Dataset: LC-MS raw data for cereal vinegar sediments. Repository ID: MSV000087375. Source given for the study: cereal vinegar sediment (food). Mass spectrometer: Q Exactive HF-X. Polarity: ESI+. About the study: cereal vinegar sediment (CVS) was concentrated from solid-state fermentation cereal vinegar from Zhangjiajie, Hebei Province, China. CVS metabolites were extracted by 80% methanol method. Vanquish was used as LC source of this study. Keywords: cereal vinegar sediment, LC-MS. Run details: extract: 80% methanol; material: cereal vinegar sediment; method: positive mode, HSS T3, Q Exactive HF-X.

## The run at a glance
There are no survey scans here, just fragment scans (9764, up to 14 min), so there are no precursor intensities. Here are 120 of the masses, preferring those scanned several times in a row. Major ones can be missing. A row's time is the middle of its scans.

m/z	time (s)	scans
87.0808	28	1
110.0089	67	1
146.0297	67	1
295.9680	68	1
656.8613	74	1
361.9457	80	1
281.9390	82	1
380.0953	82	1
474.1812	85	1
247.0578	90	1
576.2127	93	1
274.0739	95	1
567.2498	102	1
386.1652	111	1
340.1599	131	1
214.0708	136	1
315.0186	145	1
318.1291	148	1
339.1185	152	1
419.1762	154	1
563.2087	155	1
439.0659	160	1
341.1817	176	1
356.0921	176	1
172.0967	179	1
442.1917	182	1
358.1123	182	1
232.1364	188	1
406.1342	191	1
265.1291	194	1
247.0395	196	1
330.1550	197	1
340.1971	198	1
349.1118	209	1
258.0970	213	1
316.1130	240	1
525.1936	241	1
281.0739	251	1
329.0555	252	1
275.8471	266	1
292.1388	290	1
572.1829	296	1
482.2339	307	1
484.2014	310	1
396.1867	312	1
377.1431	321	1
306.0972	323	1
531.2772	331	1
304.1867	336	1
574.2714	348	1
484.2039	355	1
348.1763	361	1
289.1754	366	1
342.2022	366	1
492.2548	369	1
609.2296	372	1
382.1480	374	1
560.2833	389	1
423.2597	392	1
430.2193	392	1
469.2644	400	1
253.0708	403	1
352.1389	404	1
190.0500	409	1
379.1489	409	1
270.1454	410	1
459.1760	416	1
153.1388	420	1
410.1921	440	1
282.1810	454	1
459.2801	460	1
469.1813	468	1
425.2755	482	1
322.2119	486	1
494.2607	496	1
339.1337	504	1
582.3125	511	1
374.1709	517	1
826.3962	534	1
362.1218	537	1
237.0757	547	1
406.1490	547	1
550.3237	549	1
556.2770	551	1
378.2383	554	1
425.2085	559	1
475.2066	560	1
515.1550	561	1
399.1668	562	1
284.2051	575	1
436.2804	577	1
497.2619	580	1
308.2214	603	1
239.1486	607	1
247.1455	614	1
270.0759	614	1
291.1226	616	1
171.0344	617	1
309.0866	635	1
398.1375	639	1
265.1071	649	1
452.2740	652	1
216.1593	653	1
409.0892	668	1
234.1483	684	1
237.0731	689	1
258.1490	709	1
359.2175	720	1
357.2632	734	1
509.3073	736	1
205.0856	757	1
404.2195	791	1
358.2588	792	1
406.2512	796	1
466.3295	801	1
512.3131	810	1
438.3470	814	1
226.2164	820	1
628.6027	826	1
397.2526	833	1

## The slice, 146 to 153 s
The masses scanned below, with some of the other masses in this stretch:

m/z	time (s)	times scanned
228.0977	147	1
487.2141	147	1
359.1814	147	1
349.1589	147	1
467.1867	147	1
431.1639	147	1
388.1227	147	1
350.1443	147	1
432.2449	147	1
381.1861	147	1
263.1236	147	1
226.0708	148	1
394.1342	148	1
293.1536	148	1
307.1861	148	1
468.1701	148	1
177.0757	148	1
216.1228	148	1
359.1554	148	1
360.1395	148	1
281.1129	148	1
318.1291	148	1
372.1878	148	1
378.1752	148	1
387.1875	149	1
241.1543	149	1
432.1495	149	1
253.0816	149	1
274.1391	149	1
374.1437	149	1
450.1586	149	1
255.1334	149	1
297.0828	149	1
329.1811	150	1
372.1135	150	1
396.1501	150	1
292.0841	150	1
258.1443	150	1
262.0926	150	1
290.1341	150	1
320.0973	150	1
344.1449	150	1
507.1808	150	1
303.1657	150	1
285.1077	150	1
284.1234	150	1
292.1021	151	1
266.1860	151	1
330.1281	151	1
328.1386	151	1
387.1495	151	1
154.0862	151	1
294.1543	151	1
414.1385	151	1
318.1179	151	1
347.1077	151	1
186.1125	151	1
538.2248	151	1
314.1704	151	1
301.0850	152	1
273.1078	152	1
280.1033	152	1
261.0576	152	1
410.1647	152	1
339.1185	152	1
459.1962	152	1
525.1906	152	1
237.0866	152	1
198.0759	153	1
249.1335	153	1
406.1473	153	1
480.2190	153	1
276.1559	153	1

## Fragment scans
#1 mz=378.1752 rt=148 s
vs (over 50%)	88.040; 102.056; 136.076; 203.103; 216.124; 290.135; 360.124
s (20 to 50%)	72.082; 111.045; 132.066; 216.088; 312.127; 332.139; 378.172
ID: Losses from the precursor: C6H10O5 to 216.124. Low-mass fragments fit 136.076 C8H10NO+, 132.066 C5H10NO3+, 111.045 C6H7O2+, 102.056 C4H8NO2+, 88.040 C3H6NO2+, 72.082 C4H10N+.

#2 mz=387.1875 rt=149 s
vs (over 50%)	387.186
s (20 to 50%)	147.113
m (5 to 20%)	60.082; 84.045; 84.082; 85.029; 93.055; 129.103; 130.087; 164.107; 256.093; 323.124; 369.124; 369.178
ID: Losses from the precursor: H2O to 369.178. Low-mass fragments fit 147.113 C6H15N2O2+, 130.087 C6H12NO2+, 129.103 C6H13N2O+, 93.055 C3H9O3+, 85.029 C4H5O2+, 84.082 C5H10N+, 84.045 C4H6NO+. Tentative formulas, best first: C16H27N4O7+ 0.46.

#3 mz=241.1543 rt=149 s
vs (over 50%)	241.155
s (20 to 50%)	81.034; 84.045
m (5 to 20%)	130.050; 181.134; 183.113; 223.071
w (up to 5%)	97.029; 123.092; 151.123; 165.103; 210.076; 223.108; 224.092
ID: Ion formula probably C12H21N2O3+.
Fragment ions: m/z 241.155 C12H21N2O3+ precursor; m/z 183.113 C9H15N2O2+ loss of C3H6O; m/z 181.134 C10H17N2O+ loss of C2H4O2; m/z 165.103 C9H13N2O+ loss of C3H8O2; m/z 151.123 C9H15N2+ loss of C3H6O3; m/z 130.050 C5H8NO3+ loss of C7H13N; m/z 123.092 C7H11N2+ loss of C5H10O3; m/z 97.029 C5H5O2+ loss of C7H16N2O; m/z 84.045 C4H6NO+ loss of C8H15NO2; m/z 81.034 C5H5O+ loss of C7H16N2O2

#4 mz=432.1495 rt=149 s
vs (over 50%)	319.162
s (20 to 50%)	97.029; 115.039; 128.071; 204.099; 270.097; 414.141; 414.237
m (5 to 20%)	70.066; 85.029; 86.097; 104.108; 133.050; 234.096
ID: Losses from the precursor: H2O to 414.141. Low-mass fragments fit 133.050 C5H9O4+, 128.071 C6H10NO2+, 115.039 C5H7O3+, 104.108 C5H14NO+, 97.029 C5H5O2+, 86.097 C5H12N+, 85.029 C4H5O2+, 70.066 C4H8N+.

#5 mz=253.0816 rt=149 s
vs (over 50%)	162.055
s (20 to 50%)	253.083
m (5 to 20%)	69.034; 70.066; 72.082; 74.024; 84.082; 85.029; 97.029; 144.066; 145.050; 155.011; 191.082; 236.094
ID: Ion formula C11H13N2O5+; adduct and structure open.
Fragment ions: m/z 253.083 C11H13N2O5+ precursor; m/z 191.082 C10H11N2O2+ loss of CH2O3; m/z 162.055 C9H8NO2+ loss of C2H5NO3; m/z 145.050 C6H9O4+ loss of C5H4N2O; m/z 144.066 C6H10NO3+ loss of C5H3NO2; m/z 97.029 C5H5O2+ loss of C6H8N2O3; m/z 85.029 C4H5O2+ loss of C7H8N2O3; m/z 84.082 C5H10N+ loss of C6H3NO5; m/z 74.024 C2H4NO2+ loss of C9H9NO3; m/z 70.066 C4H8N+ loss of C7H5NO5; m/z 69.034 C4H5O+ loss of C7H8N2O4

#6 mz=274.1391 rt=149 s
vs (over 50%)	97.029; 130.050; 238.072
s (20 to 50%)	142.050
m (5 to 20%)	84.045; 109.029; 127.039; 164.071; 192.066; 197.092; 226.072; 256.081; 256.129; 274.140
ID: Losses from the precursor: H2O to 256.129. Low-mass fragments fit 142.050 C6H8NO3+, 130.050 C5H8NO3+, 127.039 C6H7O3+, 109.029 C6H5O2+, 97.029 C5H5O2+, 84.045 C4H6NO+.

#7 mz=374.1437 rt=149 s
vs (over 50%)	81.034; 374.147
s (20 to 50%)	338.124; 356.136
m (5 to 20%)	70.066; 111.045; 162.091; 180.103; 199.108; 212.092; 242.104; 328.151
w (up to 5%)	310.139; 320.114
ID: Ion formula probably C16H24NO9+. This scan alone may not settle the call.
Fragment ions: m/z 374.147 C16H24NO9+ precursor; m/z 356.136 C16H22NO8+ loss of H2O; m/z 338.124 C16H20NO7+ loss of 2 H2O; m/z 320.114 C16H18NO6+ loss of 3 H2O; m/z 242.104 C11H16NO5+ loss of C5H8O4; m/z 212.092 C10H14NO4+ loss of C6H10O5; m/z 180.103 C10H14NO2+ loss of C6H10O7; m/z 162.091 C10H12NO+; m/z 111.045 C6H7O2+; m/z 81.034 C5H5O+; m/z 70.066 C4H8N+

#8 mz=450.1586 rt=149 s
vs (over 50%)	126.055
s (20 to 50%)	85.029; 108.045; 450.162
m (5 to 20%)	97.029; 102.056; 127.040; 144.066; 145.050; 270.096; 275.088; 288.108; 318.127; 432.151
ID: Losses from the precursor: H2O to 432.151, C6H10O5 to 288.108. Low-mass fragments fit 144.066 C6H10NO3+, 127.040 C6H7O3+, 126.055 C6H8NO2+, 108.045 C6H6NO+, 102.056 C4H8NO2+, 97.029 C5H5O2+, 85.029 C4H5O2+. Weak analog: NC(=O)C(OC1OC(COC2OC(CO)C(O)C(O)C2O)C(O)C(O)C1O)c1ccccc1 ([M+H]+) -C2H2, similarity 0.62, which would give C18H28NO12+.

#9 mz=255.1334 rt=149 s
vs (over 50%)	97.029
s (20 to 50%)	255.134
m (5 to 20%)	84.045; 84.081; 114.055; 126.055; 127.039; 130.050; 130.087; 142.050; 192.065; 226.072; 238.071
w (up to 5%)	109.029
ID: Ion formula C12H19N2O4+; adduct and structure open.
Fragment ions: m/z 255.134 C12H19N2O4+ precursor; m/z 192.065 C10H10NO3+; m/z 142.050 C6H8NO3+ loss of C6H11NO; m/z 130.087 C6H12NO2+ loss of C6H7NO2; m/z 130.050 C5H8NO3+ loss of C7H11NO; m/z 127.039 C6H7O3+ loss of C6H12N2O; m/z 126.055 C6H8NO2+ loss of C6H11NO2; m/z 114.055 C5H8NO2+ loss of C7H11NO2; m/z 109.029 C6H5O2+ loss of C6H14N2O2; m/z 97.029 C5H5O2+ loss of C7H14N2O2; m/z 84.081 C5H10N+ loss of C7H9NO4; m/z 84.045 C4H6NO+ loss of C8H13NO3

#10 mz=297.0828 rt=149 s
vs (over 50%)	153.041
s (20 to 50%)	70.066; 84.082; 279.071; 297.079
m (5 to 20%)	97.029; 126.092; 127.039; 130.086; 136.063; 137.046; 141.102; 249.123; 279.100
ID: Low-mass fragments fit 137.046 C5H5N4O+, 127.039 C6H7O3+, 97.029 C5H5O2+, 84.082 C5H10N+, 70.066 C4H8N+.

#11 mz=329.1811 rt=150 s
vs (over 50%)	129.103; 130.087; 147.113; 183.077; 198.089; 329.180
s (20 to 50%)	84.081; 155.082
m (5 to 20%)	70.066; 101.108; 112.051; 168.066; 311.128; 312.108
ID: Low-mass fragments fit 147.113 C6H15N2O2+, 130.087 C6H12NO2+, 129.103 C6H13N2O+, 112.051 C4H6N3O+, 101.108 C5H13N2+, 84.081 C5H10N+, 70.066 C4H8N+.

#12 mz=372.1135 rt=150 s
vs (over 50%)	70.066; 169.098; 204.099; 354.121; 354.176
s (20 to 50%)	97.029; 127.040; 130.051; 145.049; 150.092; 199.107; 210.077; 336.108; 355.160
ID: Ion formula probably C12H22NO12+.

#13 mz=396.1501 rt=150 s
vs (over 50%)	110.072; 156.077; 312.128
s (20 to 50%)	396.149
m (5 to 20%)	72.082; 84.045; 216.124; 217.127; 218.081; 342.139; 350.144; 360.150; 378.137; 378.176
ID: Low-mass fragments fit 156.077 C6H10N3O2+, 110.072 C5H8N3+, 84.045 C4H6NO+, 72.082 C4H10N+.

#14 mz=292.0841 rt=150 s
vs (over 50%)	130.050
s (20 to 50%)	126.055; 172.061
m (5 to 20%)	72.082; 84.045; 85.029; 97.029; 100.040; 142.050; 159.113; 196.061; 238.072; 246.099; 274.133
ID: Low-mass fragments fit 142.050 C6H8NO3+, 130.050 C5H8NO3+, 126.055 C6H8NO2+, 100.040 C4H6NO2+, 97.029 C5H5O2+, 85.029 C4H5O2+, 84.045 C4H6NO+, 72.082 C4H10N+. Tentative formulas, best first: C11H18NO6S+ 0.46.

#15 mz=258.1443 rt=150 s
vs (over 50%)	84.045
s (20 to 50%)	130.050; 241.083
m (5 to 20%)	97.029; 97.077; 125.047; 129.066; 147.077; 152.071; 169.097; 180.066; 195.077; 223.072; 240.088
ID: Low-mass fragments fit 152.071 C8H10NO2+, 147.077 C5H11N2O3+, 130.050 C5H8NO3+, 129.066 C5H9N2O2+, 97.077 C5H9N2+, 97.029 C5H5O2+, 84.045 C4H6NO+.

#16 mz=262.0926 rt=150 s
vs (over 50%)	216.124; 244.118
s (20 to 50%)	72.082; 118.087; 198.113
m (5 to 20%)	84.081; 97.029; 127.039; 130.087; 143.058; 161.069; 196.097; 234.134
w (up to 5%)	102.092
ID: Low-mass fragments fit 130.087 C6H12NO2+, 127.039 C6H7O3+, 118.087 C5H12NO2+, 97.029 C5H5O2+, 84.081 C5H10N+, 72.082 C4H10N+.

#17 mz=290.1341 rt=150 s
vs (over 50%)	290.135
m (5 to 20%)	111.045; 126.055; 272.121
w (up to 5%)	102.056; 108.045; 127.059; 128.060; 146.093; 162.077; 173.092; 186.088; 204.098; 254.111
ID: Ion formula probably C11H20N3O6+. Another ion of the same compound would help confirm this.
Fragment ions: m/z 290.135 C11H20N3O6+ precursor; m/z 204.098 C7H14N3O4+ loss of C4H6O2; m/z 186.088 C7H12N3O3+ loss of C4H8O3; m/z 173.092 C7H13N2O3+ loss of C4H7NO3; m/z 162.077 C6H12NO4+ loss of C5H8N2O2; m/z 146.093 C5H12N3O2+ loss of C6H8O4; m/z 126.055 C6H8NO2+ loss of C5H12N2O4; m/z 111.045 C6H7O2+ loss of C5H13N3O4; m/z 108.045 C6H6NO+ loss of C5H14N2O5; m/z 102.056 C4H8NO2+ loss of C7H12N2O4

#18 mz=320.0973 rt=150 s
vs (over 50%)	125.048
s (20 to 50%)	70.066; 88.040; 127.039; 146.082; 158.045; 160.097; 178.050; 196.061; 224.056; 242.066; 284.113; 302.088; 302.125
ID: Ion formula probably C12H18NO9+.
Fragment ions: m/z 302.088 C12H16NO8+ loss of H2O; m/z 242.066 C10H12NO6+ loss of C2H6O3; m/z 224.056 C10H10NO5+; m/z 196.061 C9H10NO4+ loss of C3H8O5; m/z 178.050 C9H8NO3+; m/z 160.097 C7H14NO3+ loss of C5H4O6; m/z 158.045 C6H8NO4+ loss of C6H10O5; m/z 146.082 C6H12NO3+ loss of C6H6O6; m/z 127.039 C6H7O3+ loss of C6H11NO6; m/z 125.048 C6H7NO2+•; m/z 88.040 C3H6NO2+; m/z 70.066 C4H8N+

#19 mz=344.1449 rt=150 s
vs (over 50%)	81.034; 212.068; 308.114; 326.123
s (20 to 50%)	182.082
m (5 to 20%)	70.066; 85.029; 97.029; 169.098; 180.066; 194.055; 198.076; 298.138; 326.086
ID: Low-mass fragments fit 169.098 C8H13N2O2+, 97.029 C5H5O2+, 85.029 C4H5O2+, 81.034 C5H5O+, 70.066 C4H8N+.

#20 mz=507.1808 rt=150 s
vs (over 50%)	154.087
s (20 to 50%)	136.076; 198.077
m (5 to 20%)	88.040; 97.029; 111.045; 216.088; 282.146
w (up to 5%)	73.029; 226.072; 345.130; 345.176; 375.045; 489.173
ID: Low-mass fragments fit 154.087 C8H12NO2+, 136.076 C8H10NO+, 111.045 C6H7O2+, 97.029 C5H5O2+, 88.040 C3H6NO2+.

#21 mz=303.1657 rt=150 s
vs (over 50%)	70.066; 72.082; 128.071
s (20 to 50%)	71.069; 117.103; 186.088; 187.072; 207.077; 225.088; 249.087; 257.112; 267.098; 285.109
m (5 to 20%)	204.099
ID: Low-mass fragments fit 128.071 C6H10NO2+, 117.103 C5H13N2O+, 72.082 C4H10N+, 70.066 C4H8N+. Tentative formulas, best first: C12H23N4O5+ 0.19.

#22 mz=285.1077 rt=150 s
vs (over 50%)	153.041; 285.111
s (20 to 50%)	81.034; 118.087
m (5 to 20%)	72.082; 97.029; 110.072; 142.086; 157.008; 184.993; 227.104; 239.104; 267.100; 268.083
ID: Ion formula probably C12H17N2O6+.

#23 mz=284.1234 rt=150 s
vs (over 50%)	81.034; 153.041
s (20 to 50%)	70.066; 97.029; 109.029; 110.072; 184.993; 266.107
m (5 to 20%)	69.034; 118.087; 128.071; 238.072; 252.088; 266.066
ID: Low-mass fragments fit 128.071 C6H10NO2+, 118.087 C5H12NO2+, 110.072 C5H8N3+, 109.029 C6H5O2+, 97.029 C5H5O2+, 81.034 C5H5O+, 70.066 C4H8N+, 69.034 C4H5O+.

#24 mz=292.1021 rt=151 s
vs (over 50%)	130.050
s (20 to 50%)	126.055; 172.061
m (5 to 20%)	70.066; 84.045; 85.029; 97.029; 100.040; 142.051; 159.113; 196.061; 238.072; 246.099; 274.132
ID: Ion formula C11H18NO8+; adduct and structure open.
Fragment ions: m/z 246.099 C10H16NO6+ loss of CH2O2; m/z 238.072 C11H12NO5+ loss of 3 H2O; m/z 196.061 C9H10NO4+; m/z 172.061 C7H10NO4+ loss of C4H8O4; m/z 142.051 C6H8NO3+ loss of C5H10O5; m/z 130.050 C5H8NO3+ loss of C6H10O5; m/z 126.055 C6H8NO2+ loss of C5H10O6; m/z 100.040 C4H6NO2+ loss of C7H12O6; m/z 97.029 C5H5O2+ loss of C6H13NO6; m/z 85.029 C4H5O2+; m/z 84.045 C4H6NO+; m/z 70.066 C4H8N+

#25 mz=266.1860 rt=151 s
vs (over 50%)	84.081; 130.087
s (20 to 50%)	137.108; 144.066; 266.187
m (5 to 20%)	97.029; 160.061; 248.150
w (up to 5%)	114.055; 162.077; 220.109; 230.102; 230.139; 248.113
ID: Low-mass fragments fit 137.108 C8H13N2+, 130.087 C6H12NO2+, 97.029 C5H5O2+, 84.081 C5H10N+. Tentative formulas, best first: C14H24N3O2+ 0.33.

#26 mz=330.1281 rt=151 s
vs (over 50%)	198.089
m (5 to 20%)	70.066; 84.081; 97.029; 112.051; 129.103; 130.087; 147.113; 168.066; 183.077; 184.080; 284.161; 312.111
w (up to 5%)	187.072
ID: C13H20N3O7+; most likely C13H19N3O7 as [M+H]+. No structure assigned.
Fragment ions: m/z 198.089 C8H12N3O3+ loss of C5H8O4; m/z 187.072 C7H11N2O4+ loss of C6H9NO3; m/z 183.077 C8H11N2O3+ loss of C5H9NO4; m/z 168.066 C8H10NO3+ loss of C5H10N2O4; m/z 147.113 C6H15N2O2+ loss of C7H5NO5; m/z 130.087 C6H12NO2+; m/z 129.103 C6H13N2O+; m/z 112.051 C4H6N3O+; m/z 97.029 C5H5O2+; m/z 84.081 C5H10N+; m/z 70.066 C4H8N+

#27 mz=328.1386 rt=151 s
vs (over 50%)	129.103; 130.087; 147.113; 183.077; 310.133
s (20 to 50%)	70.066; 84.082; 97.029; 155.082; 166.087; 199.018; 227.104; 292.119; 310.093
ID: Losses from the precursor: 2 H2O to 292.119, C6H10O5 to 166.087. Low-mass fragments fit 147.113 C6H15N2O2+, 130.087 C6H12NO2+, 129.103 C6H13N2O+, 97.029 C5H5O2+, 84.082 C5H10N+, 70.066 C4H8N+.

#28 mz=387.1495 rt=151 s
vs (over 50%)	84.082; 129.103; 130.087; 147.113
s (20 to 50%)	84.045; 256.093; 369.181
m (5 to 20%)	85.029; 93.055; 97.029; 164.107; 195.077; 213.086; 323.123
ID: Low-mass fragments fit 147.113 C6H15N2O2+, 130.087 C6H12NO2+, 129.103 C6H13N2O+, 97.029 C5H5O2+, 93.055 C3H9O3+, 85.029 C4H5O2+, 84.082 C5H10N+, 84.045 C4H6NO+.

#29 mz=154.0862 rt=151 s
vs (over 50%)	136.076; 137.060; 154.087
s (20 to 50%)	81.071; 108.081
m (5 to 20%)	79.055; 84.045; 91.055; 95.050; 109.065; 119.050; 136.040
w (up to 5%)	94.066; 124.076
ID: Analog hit: Terrein | CC=CC1=CC(=O)C(O)C1O | [M+H]+ | delta -0.9840 | +HN -O. Likely C8H11NO2, observed as [M+H]+. The link is tentative.
Fragment ions: m/z 154.087 C8H12NO2+ precursor; m/z 137.060 C8H9O2+ loss of NH3; m/z 136.076 C8H10NO+ loss of H2O; m/z 119.050 C8H7O+ loss of H2O + NH3; m/z 109.065 C7H9O+ loss of CH3NO; m/z 108.081 C7H10N+ loss of CH2O2; m/z 95.050 C6H7O+ loss of C2H5NO; m/z 94.066 C6H8N+ loss of C2H4O2; m/z 91.055 C7H7+ loss of CH5NO2; m/z 81.071 C6H9+ loss of C2H3NO2; m/z 79.055 C6H7+ loss of C2H5NO2

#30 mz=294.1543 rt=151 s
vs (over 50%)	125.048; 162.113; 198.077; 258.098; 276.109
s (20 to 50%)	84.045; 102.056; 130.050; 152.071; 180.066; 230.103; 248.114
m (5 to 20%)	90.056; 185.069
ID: C12H24NO7+; most likely C12H23NO7 as [M+H]+. No structure assigned.
Fragment ions: m/z 248.114 C10H18NO6+ loss of C2H6O; m/z 230.103 C10H16NO5+; m/z 198.077 C9H12NO4+; m/z 180.066 C9H10NO3+; m/z 162.113 C7H16NO3+ loss of C5H8O4; m/z 152.071 C8H10NO2+; m/z 130.050 C5H8NO3+ loss of C7H16O4; m/z 125.048 C6H7NO2+•; m/z 102.056 C4H8NO2+ loss of C8H16O5; m/z 90.056 C3H8NO2+; m/z 84.045 C4H6NO+

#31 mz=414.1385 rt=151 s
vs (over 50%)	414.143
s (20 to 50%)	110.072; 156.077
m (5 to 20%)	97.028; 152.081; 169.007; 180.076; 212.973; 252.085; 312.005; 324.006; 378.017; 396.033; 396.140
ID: Low-mass fragments fit 156.077 C6H10N3O2+, 110.072 C5H8N3+.

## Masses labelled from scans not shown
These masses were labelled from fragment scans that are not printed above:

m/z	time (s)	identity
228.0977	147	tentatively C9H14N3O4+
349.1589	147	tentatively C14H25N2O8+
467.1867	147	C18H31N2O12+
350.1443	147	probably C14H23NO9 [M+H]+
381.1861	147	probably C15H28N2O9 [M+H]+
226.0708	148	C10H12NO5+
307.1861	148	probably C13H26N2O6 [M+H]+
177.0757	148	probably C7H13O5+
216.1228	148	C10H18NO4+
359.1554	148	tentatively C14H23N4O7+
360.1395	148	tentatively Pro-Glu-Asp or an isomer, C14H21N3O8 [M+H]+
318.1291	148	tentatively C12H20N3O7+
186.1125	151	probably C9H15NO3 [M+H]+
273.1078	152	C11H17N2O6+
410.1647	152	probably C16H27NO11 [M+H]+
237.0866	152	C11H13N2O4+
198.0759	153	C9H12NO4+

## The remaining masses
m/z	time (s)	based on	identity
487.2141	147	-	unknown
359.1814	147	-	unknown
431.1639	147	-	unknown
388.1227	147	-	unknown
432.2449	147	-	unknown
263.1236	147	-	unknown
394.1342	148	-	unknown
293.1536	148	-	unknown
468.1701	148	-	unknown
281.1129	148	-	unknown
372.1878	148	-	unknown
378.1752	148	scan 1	unknown
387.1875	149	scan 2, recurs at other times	unknown (perhaps background, or a peak's tail)
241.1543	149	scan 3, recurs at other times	tentatively C12H21N2O3+ (perhaps background, or a peak's tail)
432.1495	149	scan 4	unknown
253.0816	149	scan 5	C11H13N2O5+
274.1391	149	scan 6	unknown
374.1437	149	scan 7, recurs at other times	tentatively C16H24NO9+ (perhaps background, or a peak's tail)
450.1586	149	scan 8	unknown
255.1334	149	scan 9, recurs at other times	C12H19N2O4+ (perhaps background, or a peak's tail)
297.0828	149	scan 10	unknown
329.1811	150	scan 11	unknown
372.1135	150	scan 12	tentatively C12H22NO12+
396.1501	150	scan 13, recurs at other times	unknown (perhaps background, or a peak's tail)
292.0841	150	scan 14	unknown
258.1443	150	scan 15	unknown
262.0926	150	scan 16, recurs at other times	unknown (perhaps background, or a peak's tail)
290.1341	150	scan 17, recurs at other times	tentatively C11H20N3O6+ (perhaps background, or a peak's tail)
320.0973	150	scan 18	tentatively C12H18NO9+
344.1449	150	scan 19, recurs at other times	unknown (perhaps background, or a peak's tail)
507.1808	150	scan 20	unknown
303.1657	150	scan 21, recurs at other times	unknown (perhaps background, or a peak's tail)
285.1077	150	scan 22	tentatively C12H17N2O6+
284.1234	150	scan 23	unknown
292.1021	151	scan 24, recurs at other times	C11H18NO8+ (perhaps background, or a peak's tail)
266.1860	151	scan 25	unknown
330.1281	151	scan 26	probably C13H19N3O7 [M+H]+
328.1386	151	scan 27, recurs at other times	unknown (perhaps background, or a peak's tail)
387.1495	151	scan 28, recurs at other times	unknown (perhaps background, or a peak's tail)
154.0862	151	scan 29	probably C8H11NO2 [M+H]+
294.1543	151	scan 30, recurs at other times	probably C12H23NO7 [M+H]+ (perhaps background, or a peak's tail)
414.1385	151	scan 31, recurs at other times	unknown (perhaps background, or a peak's tail)
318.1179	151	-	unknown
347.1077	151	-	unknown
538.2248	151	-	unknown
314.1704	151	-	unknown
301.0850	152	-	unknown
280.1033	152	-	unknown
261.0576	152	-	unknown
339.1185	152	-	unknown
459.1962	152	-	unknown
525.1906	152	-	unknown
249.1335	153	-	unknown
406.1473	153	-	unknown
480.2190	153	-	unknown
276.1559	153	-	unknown